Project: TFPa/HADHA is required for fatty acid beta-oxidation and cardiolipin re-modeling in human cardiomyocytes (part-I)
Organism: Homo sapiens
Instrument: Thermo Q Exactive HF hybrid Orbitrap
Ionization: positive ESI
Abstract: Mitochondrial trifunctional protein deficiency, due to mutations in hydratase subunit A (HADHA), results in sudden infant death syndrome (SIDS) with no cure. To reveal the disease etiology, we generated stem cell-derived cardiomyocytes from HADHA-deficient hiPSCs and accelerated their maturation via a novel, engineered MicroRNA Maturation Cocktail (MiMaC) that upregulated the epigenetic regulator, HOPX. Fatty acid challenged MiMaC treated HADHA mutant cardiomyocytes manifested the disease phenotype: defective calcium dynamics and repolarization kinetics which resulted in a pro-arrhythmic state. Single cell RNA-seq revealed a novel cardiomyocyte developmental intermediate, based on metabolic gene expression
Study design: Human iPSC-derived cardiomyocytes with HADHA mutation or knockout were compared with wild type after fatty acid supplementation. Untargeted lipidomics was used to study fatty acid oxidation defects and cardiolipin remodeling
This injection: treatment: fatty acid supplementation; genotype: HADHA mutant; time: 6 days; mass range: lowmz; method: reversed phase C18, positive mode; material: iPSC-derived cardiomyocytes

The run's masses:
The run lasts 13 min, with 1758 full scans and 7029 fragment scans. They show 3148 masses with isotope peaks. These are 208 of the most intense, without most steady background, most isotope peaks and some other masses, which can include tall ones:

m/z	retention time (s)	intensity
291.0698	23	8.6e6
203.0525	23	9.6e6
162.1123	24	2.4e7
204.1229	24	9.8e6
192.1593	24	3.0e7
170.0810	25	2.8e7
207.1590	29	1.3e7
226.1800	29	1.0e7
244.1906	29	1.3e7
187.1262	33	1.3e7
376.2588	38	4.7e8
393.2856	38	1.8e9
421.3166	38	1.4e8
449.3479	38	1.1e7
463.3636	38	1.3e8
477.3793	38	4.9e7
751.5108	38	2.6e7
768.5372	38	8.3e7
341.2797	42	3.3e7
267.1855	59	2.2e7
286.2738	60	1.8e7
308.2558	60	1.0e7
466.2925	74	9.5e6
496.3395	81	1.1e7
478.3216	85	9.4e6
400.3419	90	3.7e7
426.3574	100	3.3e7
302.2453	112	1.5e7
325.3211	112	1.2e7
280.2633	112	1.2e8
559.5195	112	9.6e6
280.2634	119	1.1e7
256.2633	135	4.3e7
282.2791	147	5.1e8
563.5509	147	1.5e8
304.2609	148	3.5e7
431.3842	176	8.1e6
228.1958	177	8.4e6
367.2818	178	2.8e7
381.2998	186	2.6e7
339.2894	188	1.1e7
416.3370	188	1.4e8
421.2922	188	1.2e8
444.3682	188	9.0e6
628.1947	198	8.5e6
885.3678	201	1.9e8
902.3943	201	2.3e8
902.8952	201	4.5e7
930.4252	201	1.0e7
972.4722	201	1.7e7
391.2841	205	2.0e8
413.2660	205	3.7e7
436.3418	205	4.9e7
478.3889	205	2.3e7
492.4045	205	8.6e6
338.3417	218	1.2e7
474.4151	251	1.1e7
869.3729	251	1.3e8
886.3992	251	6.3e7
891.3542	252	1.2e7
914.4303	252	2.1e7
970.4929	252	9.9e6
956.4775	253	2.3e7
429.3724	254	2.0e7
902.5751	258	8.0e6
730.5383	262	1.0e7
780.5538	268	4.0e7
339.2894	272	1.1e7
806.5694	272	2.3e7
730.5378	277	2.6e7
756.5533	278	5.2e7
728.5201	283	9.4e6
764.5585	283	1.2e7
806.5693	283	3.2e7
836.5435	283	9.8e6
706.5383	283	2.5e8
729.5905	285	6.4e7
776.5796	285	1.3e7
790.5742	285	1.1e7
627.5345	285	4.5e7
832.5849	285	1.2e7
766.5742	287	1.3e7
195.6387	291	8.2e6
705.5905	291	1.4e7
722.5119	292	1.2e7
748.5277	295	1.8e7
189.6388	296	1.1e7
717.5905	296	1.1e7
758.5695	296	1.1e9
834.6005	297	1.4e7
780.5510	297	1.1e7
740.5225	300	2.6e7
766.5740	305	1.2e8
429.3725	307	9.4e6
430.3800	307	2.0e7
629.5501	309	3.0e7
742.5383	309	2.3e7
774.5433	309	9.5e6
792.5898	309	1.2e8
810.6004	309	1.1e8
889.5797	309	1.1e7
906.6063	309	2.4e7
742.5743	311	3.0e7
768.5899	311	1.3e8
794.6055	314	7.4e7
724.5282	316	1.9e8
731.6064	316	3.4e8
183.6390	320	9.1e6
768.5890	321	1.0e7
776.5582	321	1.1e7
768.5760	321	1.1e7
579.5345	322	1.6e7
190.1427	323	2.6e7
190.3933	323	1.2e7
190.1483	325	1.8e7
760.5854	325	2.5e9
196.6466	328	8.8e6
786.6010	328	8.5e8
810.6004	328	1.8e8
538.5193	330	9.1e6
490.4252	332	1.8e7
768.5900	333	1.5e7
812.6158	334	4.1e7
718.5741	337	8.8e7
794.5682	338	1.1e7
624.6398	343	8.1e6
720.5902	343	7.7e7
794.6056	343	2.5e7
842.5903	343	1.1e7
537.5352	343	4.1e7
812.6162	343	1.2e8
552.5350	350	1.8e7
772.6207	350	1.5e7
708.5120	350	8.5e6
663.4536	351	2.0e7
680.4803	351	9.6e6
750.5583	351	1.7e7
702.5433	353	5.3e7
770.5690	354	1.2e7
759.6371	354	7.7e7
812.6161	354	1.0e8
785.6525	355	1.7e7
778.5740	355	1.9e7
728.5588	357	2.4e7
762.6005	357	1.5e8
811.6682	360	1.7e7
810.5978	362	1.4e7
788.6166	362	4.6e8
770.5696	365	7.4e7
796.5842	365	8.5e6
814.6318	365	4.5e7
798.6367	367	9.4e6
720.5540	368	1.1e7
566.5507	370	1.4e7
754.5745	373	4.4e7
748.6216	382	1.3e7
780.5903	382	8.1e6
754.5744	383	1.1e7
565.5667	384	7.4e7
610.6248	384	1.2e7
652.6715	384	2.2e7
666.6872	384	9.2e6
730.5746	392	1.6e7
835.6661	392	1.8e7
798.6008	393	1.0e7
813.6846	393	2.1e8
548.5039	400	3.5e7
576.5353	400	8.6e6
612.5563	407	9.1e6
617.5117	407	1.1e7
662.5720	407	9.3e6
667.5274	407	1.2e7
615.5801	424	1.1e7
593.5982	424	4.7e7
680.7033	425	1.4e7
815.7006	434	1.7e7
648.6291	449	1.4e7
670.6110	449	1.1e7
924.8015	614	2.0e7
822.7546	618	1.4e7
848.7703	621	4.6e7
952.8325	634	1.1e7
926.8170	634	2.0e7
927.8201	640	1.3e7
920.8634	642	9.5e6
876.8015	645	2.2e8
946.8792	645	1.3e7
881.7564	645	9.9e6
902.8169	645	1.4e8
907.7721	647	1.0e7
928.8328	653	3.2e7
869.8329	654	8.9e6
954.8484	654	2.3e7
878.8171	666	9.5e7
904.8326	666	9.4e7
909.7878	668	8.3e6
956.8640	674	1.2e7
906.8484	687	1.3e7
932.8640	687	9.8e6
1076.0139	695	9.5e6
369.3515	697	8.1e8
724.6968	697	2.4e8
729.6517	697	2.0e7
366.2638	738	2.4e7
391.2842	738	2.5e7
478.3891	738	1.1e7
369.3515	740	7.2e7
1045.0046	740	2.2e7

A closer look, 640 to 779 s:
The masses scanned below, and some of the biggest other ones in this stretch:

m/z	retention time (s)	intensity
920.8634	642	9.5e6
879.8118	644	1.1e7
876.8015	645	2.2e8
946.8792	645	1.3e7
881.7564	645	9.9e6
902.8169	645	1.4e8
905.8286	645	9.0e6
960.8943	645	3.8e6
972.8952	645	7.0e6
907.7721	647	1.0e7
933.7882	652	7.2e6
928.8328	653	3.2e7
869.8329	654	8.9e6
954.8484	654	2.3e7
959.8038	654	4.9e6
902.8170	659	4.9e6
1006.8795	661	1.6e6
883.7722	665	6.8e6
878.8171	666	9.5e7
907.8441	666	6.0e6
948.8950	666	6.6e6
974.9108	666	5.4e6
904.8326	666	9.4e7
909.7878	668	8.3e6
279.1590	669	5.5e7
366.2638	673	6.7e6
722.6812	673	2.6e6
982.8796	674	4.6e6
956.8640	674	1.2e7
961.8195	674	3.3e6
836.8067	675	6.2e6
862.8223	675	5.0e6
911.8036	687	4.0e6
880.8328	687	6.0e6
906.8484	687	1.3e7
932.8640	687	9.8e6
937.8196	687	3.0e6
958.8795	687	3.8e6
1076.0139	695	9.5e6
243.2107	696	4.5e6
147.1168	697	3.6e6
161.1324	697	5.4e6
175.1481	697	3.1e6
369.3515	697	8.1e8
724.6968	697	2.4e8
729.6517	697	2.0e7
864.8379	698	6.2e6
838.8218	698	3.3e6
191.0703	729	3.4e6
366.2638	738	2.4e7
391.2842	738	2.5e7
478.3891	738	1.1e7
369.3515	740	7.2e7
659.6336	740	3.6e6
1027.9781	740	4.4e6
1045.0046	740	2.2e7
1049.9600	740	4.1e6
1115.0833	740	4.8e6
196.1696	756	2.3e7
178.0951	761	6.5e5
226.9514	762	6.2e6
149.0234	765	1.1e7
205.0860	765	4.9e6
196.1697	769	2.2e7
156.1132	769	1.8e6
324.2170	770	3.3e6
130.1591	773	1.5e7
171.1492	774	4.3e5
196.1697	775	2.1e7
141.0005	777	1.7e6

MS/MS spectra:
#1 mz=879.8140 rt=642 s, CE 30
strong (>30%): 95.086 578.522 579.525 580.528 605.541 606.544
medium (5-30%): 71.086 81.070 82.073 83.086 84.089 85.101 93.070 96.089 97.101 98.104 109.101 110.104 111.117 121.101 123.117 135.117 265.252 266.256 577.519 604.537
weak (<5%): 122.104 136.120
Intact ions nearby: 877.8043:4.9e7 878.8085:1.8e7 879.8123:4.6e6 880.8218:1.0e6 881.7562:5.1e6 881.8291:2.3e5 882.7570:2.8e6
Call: Low-mass fragments fit 135.117 C10H15+, 123.117 C9H15+, 121.101 C9H13+, 111.117 C8H15+, 109.101 C8H13+, 97.101 C7H13+, 95.086 C7H11+, 93.070 C7H9+, 85.101 C6H13+, 83.086 C6H11+, 81.070 C6H9+, 71.086 C5H11+. No formula scored well. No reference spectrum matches.

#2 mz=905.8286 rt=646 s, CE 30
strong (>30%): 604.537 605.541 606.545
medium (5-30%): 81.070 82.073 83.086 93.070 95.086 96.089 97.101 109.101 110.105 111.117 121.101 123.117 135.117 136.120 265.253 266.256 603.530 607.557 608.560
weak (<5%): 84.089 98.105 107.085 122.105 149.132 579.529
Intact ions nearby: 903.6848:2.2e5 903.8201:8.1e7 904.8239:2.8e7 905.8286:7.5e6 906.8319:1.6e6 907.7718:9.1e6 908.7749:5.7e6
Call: Ion formula probably C56H109N2O6+. This ion alone may not settle the call. Confidence 0.78.
Assigned peaks:
  81.070 C6H9+
  83.086 C6H11+
  93.070 C7H9+
  95.086 C7H11+
  97.101 C7H13+
  107.085 C8H11+
  109.101 C8H13+
  111.117 C8H15+
  121.101 C9H13+
  123.117 C9H15+
  135.117 C10H15+
  149.132 C11H17+
  265.253 C18H33O+
  603.530 C34H71N2O6+
  606.545 C38H72NO4+
  608.560 C38H74NO4+

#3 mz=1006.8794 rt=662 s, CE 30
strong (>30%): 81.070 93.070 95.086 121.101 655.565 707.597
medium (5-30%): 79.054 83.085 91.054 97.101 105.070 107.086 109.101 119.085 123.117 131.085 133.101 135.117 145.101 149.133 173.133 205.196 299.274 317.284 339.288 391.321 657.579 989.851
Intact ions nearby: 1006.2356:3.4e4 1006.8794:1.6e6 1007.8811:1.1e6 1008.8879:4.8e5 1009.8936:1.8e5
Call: [M+NH4]+ of TG 62:7, C65H112O6 (rule-based lipid annotation). Sum composition; the individual chains are not resolved.
Assigned peaks:
  79.054 C6H7+
  81.070 C6H9+
  83.085 C6H11+
  91.054 C7H7+
  93.070 C7H9+
  95.086 C7H11+
  97.101 C7H13+
  105.070 C8H9+
  107.086 C8H11+
  109.101 C8H13+
  119.085 C9H11+
  121.101 C9H13+
  123.117 C9H15+
  131.085 C10H11+
  133.101 C10H13+
  135.117 C10H15+
  145.101 C11H13+
  149.133 C11H17+
  173.133 C13H17+
  205.196 C15H25+
  299.274 C22H35+
  317.284 C22H37O+
  391.321 C25H43O3+
  655.565 C43H75O4+
  707.597 C47H79O4+
  989.851 C65H113O6+ (NH3 lost)

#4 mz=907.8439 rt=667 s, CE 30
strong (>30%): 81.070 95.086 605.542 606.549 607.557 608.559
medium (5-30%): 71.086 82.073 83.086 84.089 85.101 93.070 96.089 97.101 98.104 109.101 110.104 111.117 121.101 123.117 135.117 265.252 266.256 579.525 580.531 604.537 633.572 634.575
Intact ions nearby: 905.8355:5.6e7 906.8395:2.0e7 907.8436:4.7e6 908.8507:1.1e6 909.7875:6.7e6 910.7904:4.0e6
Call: Composition C56H111N2O6+; not identified further. This ion alone may not settle the call. Confidence 0.98.
Assigned peaks:
  71.086 C5H11+
  81.070 C6H9+
  83.086 C6H11+
  85.101 C6H13+
  93.070 C7H9+
  95.086 C7H11+
  97.101 C7H13+
  109.101 C8H13+
  111.117 C8H15+
  121.101 C9H13+
  123.117 C9H15+
  135.117 C10H15+
  265.252 C18H33O+
  580.531 C36H70NO4+
  608.559 C38H74NO4+
  634.575 C40H76NO4+

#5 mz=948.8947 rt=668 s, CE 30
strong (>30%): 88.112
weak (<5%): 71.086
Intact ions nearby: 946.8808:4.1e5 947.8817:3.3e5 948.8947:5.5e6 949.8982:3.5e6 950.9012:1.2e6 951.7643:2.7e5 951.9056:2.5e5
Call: Ion formula probably C60H118NO6+. Confidence 0.89.

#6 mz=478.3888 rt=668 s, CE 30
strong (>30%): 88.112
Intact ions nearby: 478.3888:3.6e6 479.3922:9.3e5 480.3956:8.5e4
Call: Composition C29H52NO4+; not identified further. Confidence 0.91. Likely class: Steroids and steroid derivatives.
Assigned peaks:
  88.112 C5H14N+

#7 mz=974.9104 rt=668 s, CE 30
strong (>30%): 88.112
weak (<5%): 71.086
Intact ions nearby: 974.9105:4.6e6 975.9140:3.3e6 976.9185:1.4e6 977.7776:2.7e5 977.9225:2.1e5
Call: Ion formula probably C62H120NO6+. Confidence 0.82. Likely class: Glycerolipids.
Assigned peaks:
  71.086 C5H11+

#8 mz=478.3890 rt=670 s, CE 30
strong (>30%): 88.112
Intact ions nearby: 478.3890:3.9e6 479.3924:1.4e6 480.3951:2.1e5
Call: Composition C29H52NO4+; not identified further. Confidence 0.92. Likely class: Steroids and steroid derivatives.
Assigned peaks:
  88.112 C5H14N+

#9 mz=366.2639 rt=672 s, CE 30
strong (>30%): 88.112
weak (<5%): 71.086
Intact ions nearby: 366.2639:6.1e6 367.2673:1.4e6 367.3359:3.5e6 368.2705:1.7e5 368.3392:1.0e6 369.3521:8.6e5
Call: Ion formula probably C21H36NO4+. Confidence 0.74.
Assigned peaks:
  88.112 C5H14N+

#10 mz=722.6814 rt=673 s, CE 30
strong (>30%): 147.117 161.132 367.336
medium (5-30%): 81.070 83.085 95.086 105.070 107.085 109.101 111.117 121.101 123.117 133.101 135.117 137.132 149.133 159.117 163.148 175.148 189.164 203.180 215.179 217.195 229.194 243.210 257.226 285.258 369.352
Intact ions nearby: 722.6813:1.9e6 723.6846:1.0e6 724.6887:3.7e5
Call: Tentatively the lipid CE 22:2 (C49H84O2, [M+NH4]+). Confidence 0.96.
Assigned peaks:
  81.070 C6H9+
  83.085 C6H11+
  95.086 C7H11+
  105.070 C8H9+
  107.085 C8H11+
  109.101 C8H13+
  111.117 C8H15+
  121.101 C9H13+
  123.117 C9H15+
  133.101 C10H13+
  135.117 C10H15+
  137.132 C10H17+
  147.117 C11H15+
  149.133 C11H17+
  159.117 C12H15+
  161.132 C12H17+
  163.148 C12H19+
  175.148 C13H19+
  189.164 C14H21+
  203.180 C15H23+
  215.179 C16H23+
  217.195 C16H25+
  229.194 C17H25+
  243.210 C18H27+
  257.226 C19H29+
  285.258 C21H33+
  367.336 C27H43+
  369.352 C27H45+

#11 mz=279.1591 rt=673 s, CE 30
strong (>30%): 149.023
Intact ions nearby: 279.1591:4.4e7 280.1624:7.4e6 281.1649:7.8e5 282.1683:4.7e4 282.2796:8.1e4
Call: [M+H]+ of C16H22O4; a weak lead is Dibutyl phthalate, CCCCOC(=O)c1ccccc1C(=O)OCCCC or something close to it. Confidence 0.62. Likely class: Benzene and substituted derivatives.
Possible structures for C16H22O4 [M+H]+ (probability):
  Dibutyl phthalate, CCCCOC(=O)c1ccccc1C(=O)OCCCC 44%
  Diisobutyl phthalate, CC(C)COC(=O)c1ccccc1C(=O)OCC(C)C 6%
  Octyl hydrogen phthalate, CCCCCCCCOC(=O)c1ccccc1C(=O)O 5%
  not listed 45%
Assigned peaks:
  149.023 C8H5O3+

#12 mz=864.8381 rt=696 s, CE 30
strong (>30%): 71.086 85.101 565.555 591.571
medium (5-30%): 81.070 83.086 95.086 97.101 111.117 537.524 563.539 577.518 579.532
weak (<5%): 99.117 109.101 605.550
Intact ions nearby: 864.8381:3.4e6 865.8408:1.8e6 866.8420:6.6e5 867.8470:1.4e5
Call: Ion formula probably C55H110NO5+.
Assigned peaks:
  71.086 C5H11+
  81.070 C6H9+
  83.086 C6H11+
  85.101 C6H13+
  95.086 C7H11+
  97.101 C7H13+
  99.117 C7H15+
  109.101 C8H13+
  111.117 C8H15+
  537.524 C35H69O3+
  563.539 C37H71O3+
  565.555 C37H73O3+
  591.571 C39H75O3+

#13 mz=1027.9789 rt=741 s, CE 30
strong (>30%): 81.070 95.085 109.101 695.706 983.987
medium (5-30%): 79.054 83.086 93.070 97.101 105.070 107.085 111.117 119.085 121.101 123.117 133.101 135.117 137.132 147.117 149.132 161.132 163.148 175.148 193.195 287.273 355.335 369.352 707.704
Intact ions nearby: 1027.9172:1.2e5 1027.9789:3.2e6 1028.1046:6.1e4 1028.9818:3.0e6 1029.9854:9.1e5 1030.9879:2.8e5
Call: Low-mass fragments fit 163.148 C12H19+, 161.132 C12H17+, 149.132 C11H17+, 147.117 C11H15+, 137.132 C10H17+, 135.117 C10H15+, 133.101 C10H13+, 123.117 C9H15+, 121.101 C9H13+, 119.085 C9H11+, 111.117 C8H15+, 109.101 C8H13+, 107.085 C8H11+, 105.070 C8H9+, 97.101 C7H13+, 95.085 C7H11+, 93.070 C7H9+, 83.086 C6H11+, 81.070 C6H9+, 79.054 C6H7+. No formula scored well. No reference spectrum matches.

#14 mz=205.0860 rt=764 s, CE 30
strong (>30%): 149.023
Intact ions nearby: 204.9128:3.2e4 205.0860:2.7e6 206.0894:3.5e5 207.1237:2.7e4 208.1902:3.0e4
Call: Composition C12H13O3+; not identified further. Confidence 0.99.
Assigned peaks:
  149.023 C8H5O3+ (C4H8 lost)

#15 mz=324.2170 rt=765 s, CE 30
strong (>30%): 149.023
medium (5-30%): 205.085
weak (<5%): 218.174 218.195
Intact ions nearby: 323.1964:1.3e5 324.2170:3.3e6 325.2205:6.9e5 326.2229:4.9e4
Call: Composition C18H30NO4+; not identified further. Confidence 1.00. Likely class: Benzene and substituted derivatives.
Possible structures for C18H26O4 [M+NH4]+ (probability):
  Dipentyl phthalate, CCCCCOC(=O)c1ccccc1C(=O)OCCCCC 10%
  not listed 90%
Assigned peaks:
  149.023 C8H5O3+

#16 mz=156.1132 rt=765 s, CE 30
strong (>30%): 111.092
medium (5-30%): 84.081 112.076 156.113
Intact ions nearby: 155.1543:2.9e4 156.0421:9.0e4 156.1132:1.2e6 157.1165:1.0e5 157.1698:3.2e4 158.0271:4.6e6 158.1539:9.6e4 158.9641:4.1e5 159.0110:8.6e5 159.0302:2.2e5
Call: C7H14N3O+; most likely C7H13N3O as [M+H]+. No structure assigned. Confidence 0.71. Likely class: Carboxylic acids and derivatives.
Assigned peaks:
  84.081 C5H10N+ (C2H4N2O lost)
  111.092 C6H11N2+ (CH3NO lost)
  112.076 C6H10NO+ (CH4N2 lost)
  156.113 C7H14N3O+ (precursor)

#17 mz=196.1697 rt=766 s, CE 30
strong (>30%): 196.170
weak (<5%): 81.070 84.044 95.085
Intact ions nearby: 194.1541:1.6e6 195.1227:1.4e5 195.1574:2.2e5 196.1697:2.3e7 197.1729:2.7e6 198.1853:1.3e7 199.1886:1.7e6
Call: Composition C12H22NO+; not identified further. Confidence 1.00.
Assigned peaks:
  81.070 C6H9+
  84.044 C4H6NO+
  95.085 C7H11+
  196.170 C12H22NO+ (precursor)

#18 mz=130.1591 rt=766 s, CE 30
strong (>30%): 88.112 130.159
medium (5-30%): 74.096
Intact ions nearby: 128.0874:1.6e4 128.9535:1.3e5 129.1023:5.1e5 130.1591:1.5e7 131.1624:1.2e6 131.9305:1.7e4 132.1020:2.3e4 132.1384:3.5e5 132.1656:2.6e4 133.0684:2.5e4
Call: Composition C8H20N+; not identified further. Confidence 1.00. Likely class: Organonitrogen compounds.
Assigned peaks:
  74.096 C4H12N+ (C4H8 lost)
  88.112 C5H14N+ (C3H6 lost)
  130.159 C8H20N+ (precursor)

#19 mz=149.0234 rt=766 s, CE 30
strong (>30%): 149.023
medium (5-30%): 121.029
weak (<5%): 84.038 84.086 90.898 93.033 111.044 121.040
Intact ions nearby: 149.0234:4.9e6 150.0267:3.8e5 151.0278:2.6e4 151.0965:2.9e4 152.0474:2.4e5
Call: Composition C8H5O3+; not identified further. Confidence 1.00.
Assigned peaks:
  93.033 C6H5O+ (C2O2 lost)
  121.029 C7H5O2+ (CO lost)
  149.023 C8H5O3+ (precursor)

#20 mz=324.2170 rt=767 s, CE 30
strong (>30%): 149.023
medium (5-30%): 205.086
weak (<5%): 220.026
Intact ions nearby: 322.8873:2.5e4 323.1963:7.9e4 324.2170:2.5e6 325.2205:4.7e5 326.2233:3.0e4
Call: Composition C18H30NO4+; not identified further. Confidence 0.92. Likely class: Benzene and substituted derivatives.
Possible structures for C18H26O4 [M+NH4]+ (probability):
  Dipentyl phthalate, CCCCCOC(=O)c1ccccc1C(=O)OCCCCC 11%
  not listed 89%
Assigned peaks:
  149.023 C8H5O3+

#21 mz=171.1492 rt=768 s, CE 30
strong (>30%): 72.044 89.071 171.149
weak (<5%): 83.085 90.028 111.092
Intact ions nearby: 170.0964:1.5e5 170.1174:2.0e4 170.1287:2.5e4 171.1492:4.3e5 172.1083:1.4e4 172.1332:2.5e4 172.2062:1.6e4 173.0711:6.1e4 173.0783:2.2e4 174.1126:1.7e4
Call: C9H19N2O+; most likely C9H18N2O as [M+H]+. No structure assigned. Confidence 0.91.
Possible structures for C9H18N2O [M+H]+ (probability):
  3-Cyclohexyl-1,1-dimethylurea, CN(C)C(=O)NC1CCCCC1 14%
  not listed 86%
Assigned peaks:
  72.044 C3H6NO+ (C6H13N lost)
  83.085 C6H11+ (C3H8N2O lost)
  89.071 C3H9N2O+ (C6H10 lost)
  111.092 C6H11N2+ (C3H8O lost)
  171.149 C9H19N2O+ (precursor)

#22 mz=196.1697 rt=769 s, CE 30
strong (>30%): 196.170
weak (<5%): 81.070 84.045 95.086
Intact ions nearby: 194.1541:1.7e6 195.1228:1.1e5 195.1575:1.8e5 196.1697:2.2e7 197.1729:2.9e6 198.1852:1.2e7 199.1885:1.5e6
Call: Composition C12H22NO+; not identified further. Confidence 1.00.
Assigned peaks:
  81.070 C6H9+
  84.045 C4H6NO+
  95.086 C7H11+
  196.170 C12H22NO+ (precursor)

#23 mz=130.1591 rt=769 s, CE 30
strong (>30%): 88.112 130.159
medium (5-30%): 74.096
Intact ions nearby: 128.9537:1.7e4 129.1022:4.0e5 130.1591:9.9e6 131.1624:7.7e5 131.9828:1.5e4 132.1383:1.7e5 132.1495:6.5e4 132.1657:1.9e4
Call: Composition C8H20N+; not identified further. Confidence 1.00. Likely class: Organonitrogen compounds.
Assigned peaks:
  74.096 C4H12N+ (C4H8 lost)
  88.112 C5H14N+ (C3H6 lost)
  130.159 C8H20N+ (precursor)

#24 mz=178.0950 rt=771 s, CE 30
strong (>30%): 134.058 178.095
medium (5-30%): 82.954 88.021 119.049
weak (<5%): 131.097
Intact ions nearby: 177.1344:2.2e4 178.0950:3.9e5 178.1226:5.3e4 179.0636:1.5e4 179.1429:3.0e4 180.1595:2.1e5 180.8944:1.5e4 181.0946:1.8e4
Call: Composition C7H13N3NaO+; not identified further. Confidence 0.96. Likely class: Carboxylic acids and derivatives. This ion alone may not settle the call.
Assigned peaks:
  134.058 C6H9NNaO+ (CH4N2 lost)
  178.095 C7H13N3NaO+ (precursor)

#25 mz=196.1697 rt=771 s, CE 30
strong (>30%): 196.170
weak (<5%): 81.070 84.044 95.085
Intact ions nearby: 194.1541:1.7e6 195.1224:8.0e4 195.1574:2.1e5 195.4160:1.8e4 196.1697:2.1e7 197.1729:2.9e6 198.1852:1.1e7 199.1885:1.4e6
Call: Composition C12H22NO+; not identified further. Confidence 1.00.
Assigned peaks:
  81.070 C6H9+
  84.044 C4H6NO+
  95.085 C7H11+
  196.170 C12H22NO+ (precursor)

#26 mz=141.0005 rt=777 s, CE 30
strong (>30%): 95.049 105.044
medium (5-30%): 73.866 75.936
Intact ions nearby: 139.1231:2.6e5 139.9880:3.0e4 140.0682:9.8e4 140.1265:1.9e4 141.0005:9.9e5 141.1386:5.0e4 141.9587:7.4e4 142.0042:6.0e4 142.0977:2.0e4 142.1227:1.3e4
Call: Composition C6H5O2S+; not identified further. A better scan would help confirm this. Some main peaks are unassigned, so the spectrum may be mixed.

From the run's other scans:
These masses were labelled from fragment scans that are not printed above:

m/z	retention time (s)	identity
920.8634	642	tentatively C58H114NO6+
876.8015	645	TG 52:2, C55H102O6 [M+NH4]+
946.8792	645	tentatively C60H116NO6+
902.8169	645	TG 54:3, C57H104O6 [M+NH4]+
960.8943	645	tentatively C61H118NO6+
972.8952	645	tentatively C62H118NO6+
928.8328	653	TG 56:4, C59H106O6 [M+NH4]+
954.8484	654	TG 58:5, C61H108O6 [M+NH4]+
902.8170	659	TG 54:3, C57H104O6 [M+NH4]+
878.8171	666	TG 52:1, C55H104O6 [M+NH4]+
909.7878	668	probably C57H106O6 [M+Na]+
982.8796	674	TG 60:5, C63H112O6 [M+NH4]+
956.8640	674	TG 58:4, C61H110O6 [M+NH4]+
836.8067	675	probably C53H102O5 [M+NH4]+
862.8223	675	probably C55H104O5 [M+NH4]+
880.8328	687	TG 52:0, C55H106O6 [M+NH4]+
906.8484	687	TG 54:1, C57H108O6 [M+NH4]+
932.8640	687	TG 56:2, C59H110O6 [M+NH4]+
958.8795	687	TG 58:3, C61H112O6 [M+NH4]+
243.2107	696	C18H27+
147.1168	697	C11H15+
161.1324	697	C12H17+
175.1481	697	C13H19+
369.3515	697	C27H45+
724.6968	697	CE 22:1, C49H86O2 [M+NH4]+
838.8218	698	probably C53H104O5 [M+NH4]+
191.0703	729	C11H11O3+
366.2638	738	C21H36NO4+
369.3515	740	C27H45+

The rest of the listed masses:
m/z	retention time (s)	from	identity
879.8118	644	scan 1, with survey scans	probably an isotope peak of 876.8015
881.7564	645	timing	probably [M+Na]+ of the molecule that gives 876.8015 (TG 52:2)
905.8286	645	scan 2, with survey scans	probably an isotope peak of 902.8169, and not the ion that its scan alone suggests
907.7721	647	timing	probably [M+Na]+ of the molecule that gives 902.8169 (TG 54:3)
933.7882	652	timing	probably [M+Na]+ of the molecule that gives 928.8328 (TG 56:4)
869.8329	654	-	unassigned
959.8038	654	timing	probably [M+Na]+ of the molecule that gives 954.8484 (TG 58:5)
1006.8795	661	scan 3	TG 62:7, C65H112O6 [M+NH4]+
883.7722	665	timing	probably [M+Na]+ of the molecule that gives 878.8171 (TG 52:1)
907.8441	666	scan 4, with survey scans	probably an isotope peak of 904.8326, and not the ion that its scan alone suggests
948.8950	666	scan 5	tentatively C60H118NO6+
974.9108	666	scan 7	tentatively C62H120NO6+
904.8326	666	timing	probably [M+NH4]+ of the molecule that gives 909.7878 (C57H106O6)
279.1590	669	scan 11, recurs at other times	tentatively Dibutyl phthalate or an isomer, C16H22O4 [M+H]+, usually a lab contaminant (perhaps background, or a peak's tail)
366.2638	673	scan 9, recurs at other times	tentatively C21H36NO4+ (perhaps background, or a peak's tail)
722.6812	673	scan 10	tentatively CE 22:2, C49H84O2 [M+NH4]+
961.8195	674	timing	probably [M+Na]+ of the molecule that gives 956.8640 (TG 58:4)
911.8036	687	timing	probably [M+Na]+ of the molecule that gives 906.8484 (TG 54:1)
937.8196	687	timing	probably [M+Na]+ of the molecule that gives 932.8640 (TG 56:2)
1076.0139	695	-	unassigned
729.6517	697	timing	probably [M+Na]+ of the molecule that gives 724.6968 (CE 22:1)
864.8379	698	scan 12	tentatively C55H110NO5+
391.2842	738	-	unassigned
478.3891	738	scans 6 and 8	C29H52NO4+
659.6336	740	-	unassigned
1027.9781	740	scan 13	unassigned
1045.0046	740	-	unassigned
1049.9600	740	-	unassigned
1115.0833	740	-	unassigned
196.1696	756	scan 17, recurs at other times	C12H22NO+ (perhaps background, or a peak's tail)
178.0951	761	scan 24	probably C7H13N3NaO+
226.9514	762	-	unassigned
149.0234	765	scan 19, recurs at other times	C8H5O3+ (perhaps background, or a peak's tail)
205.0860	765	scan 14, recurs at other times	C12H13O3+ (perhaps background, or a peak's tail)
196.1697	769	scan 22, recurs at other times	C12H22NO+ (perhaps background, or a peak's tail)
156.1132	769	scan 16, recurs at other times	probably C7H13N3O [M+H]+ (perhaps background, or a peak's tail)
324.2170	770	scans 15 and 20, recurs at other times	C18H30NO4+ (perhaps background, or a peak's tail)
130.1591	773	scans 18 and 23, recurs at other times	C8H20N+ (perhaps background, or a peak's tail)
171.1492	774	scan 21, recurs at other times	probably C9H18N2O [M+H]+ (perhaps background, or a peak's tail)
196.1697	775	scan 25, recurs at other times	C12H22NO+ (perhaps background, or a peak's tail)
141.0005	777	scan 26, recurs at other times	probably C6H5O2S+ (the spectrum may be mixed) (perhaps background, or a peak's tail)

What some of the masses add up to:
- At 645 s, 2 masses probably come from one molecule, TG 52:2 (C55H102O6): 876.8015 [M+NH4]+ and 881.7564 [M+Na]+.
- At 645 s, 2 masses probably come from one molecule, TG 54:3 (C57H104O6): 902.8169 [M+NH4]+ and 907.7721 [M+Na]+.
- At 653 s, 2 masses probably come from one molecule, TG 56:4 (C59H106O6): 928.8328 [M+NH4]+ and 933.7882 [M+Na]+.
- At 654 s, 2 masses probably come from one molecule, TG 58:5 (C61H108O6): 954.8484 [M+NH4]+ and 959.8038 [M+Na]+.
- At 666 s, 2 masses probably come from one molecule, TG 52:1 (C55H104O6): 878.8171 [M+NH4]+ and 883.7722 [M+Na]+.
- At 668 s, 2 masses probably come from one molecule, C57H106O6: 909.7878 [M+Na]+ and 904.8326 [M+NH4]+.
- At 674 s, 2 masses probably come from one molecule, TG 58:4 (C61H110O6): 956.8640 [M+NH4]+ and 961.8195 [M+Na]+.
- At 687 s, 2 masses probably come from one molecule, TG 54:1 (C57H108O6): 906.8484 [M+NH4]+ and 911.8036 [M+Na]+.
- At 687 s, 2 masses probably come from one molecule, TG 56:2 (C59H110O6): 932.8640 [M+NH4]+ and 937.8196 [M+Na]+.
- At 697 s, 2 masses probably come from one molecule, CE 22:1 (C49H86O2): 724.6968 [M+NH4]+ and 729.6517 [M+Na]+.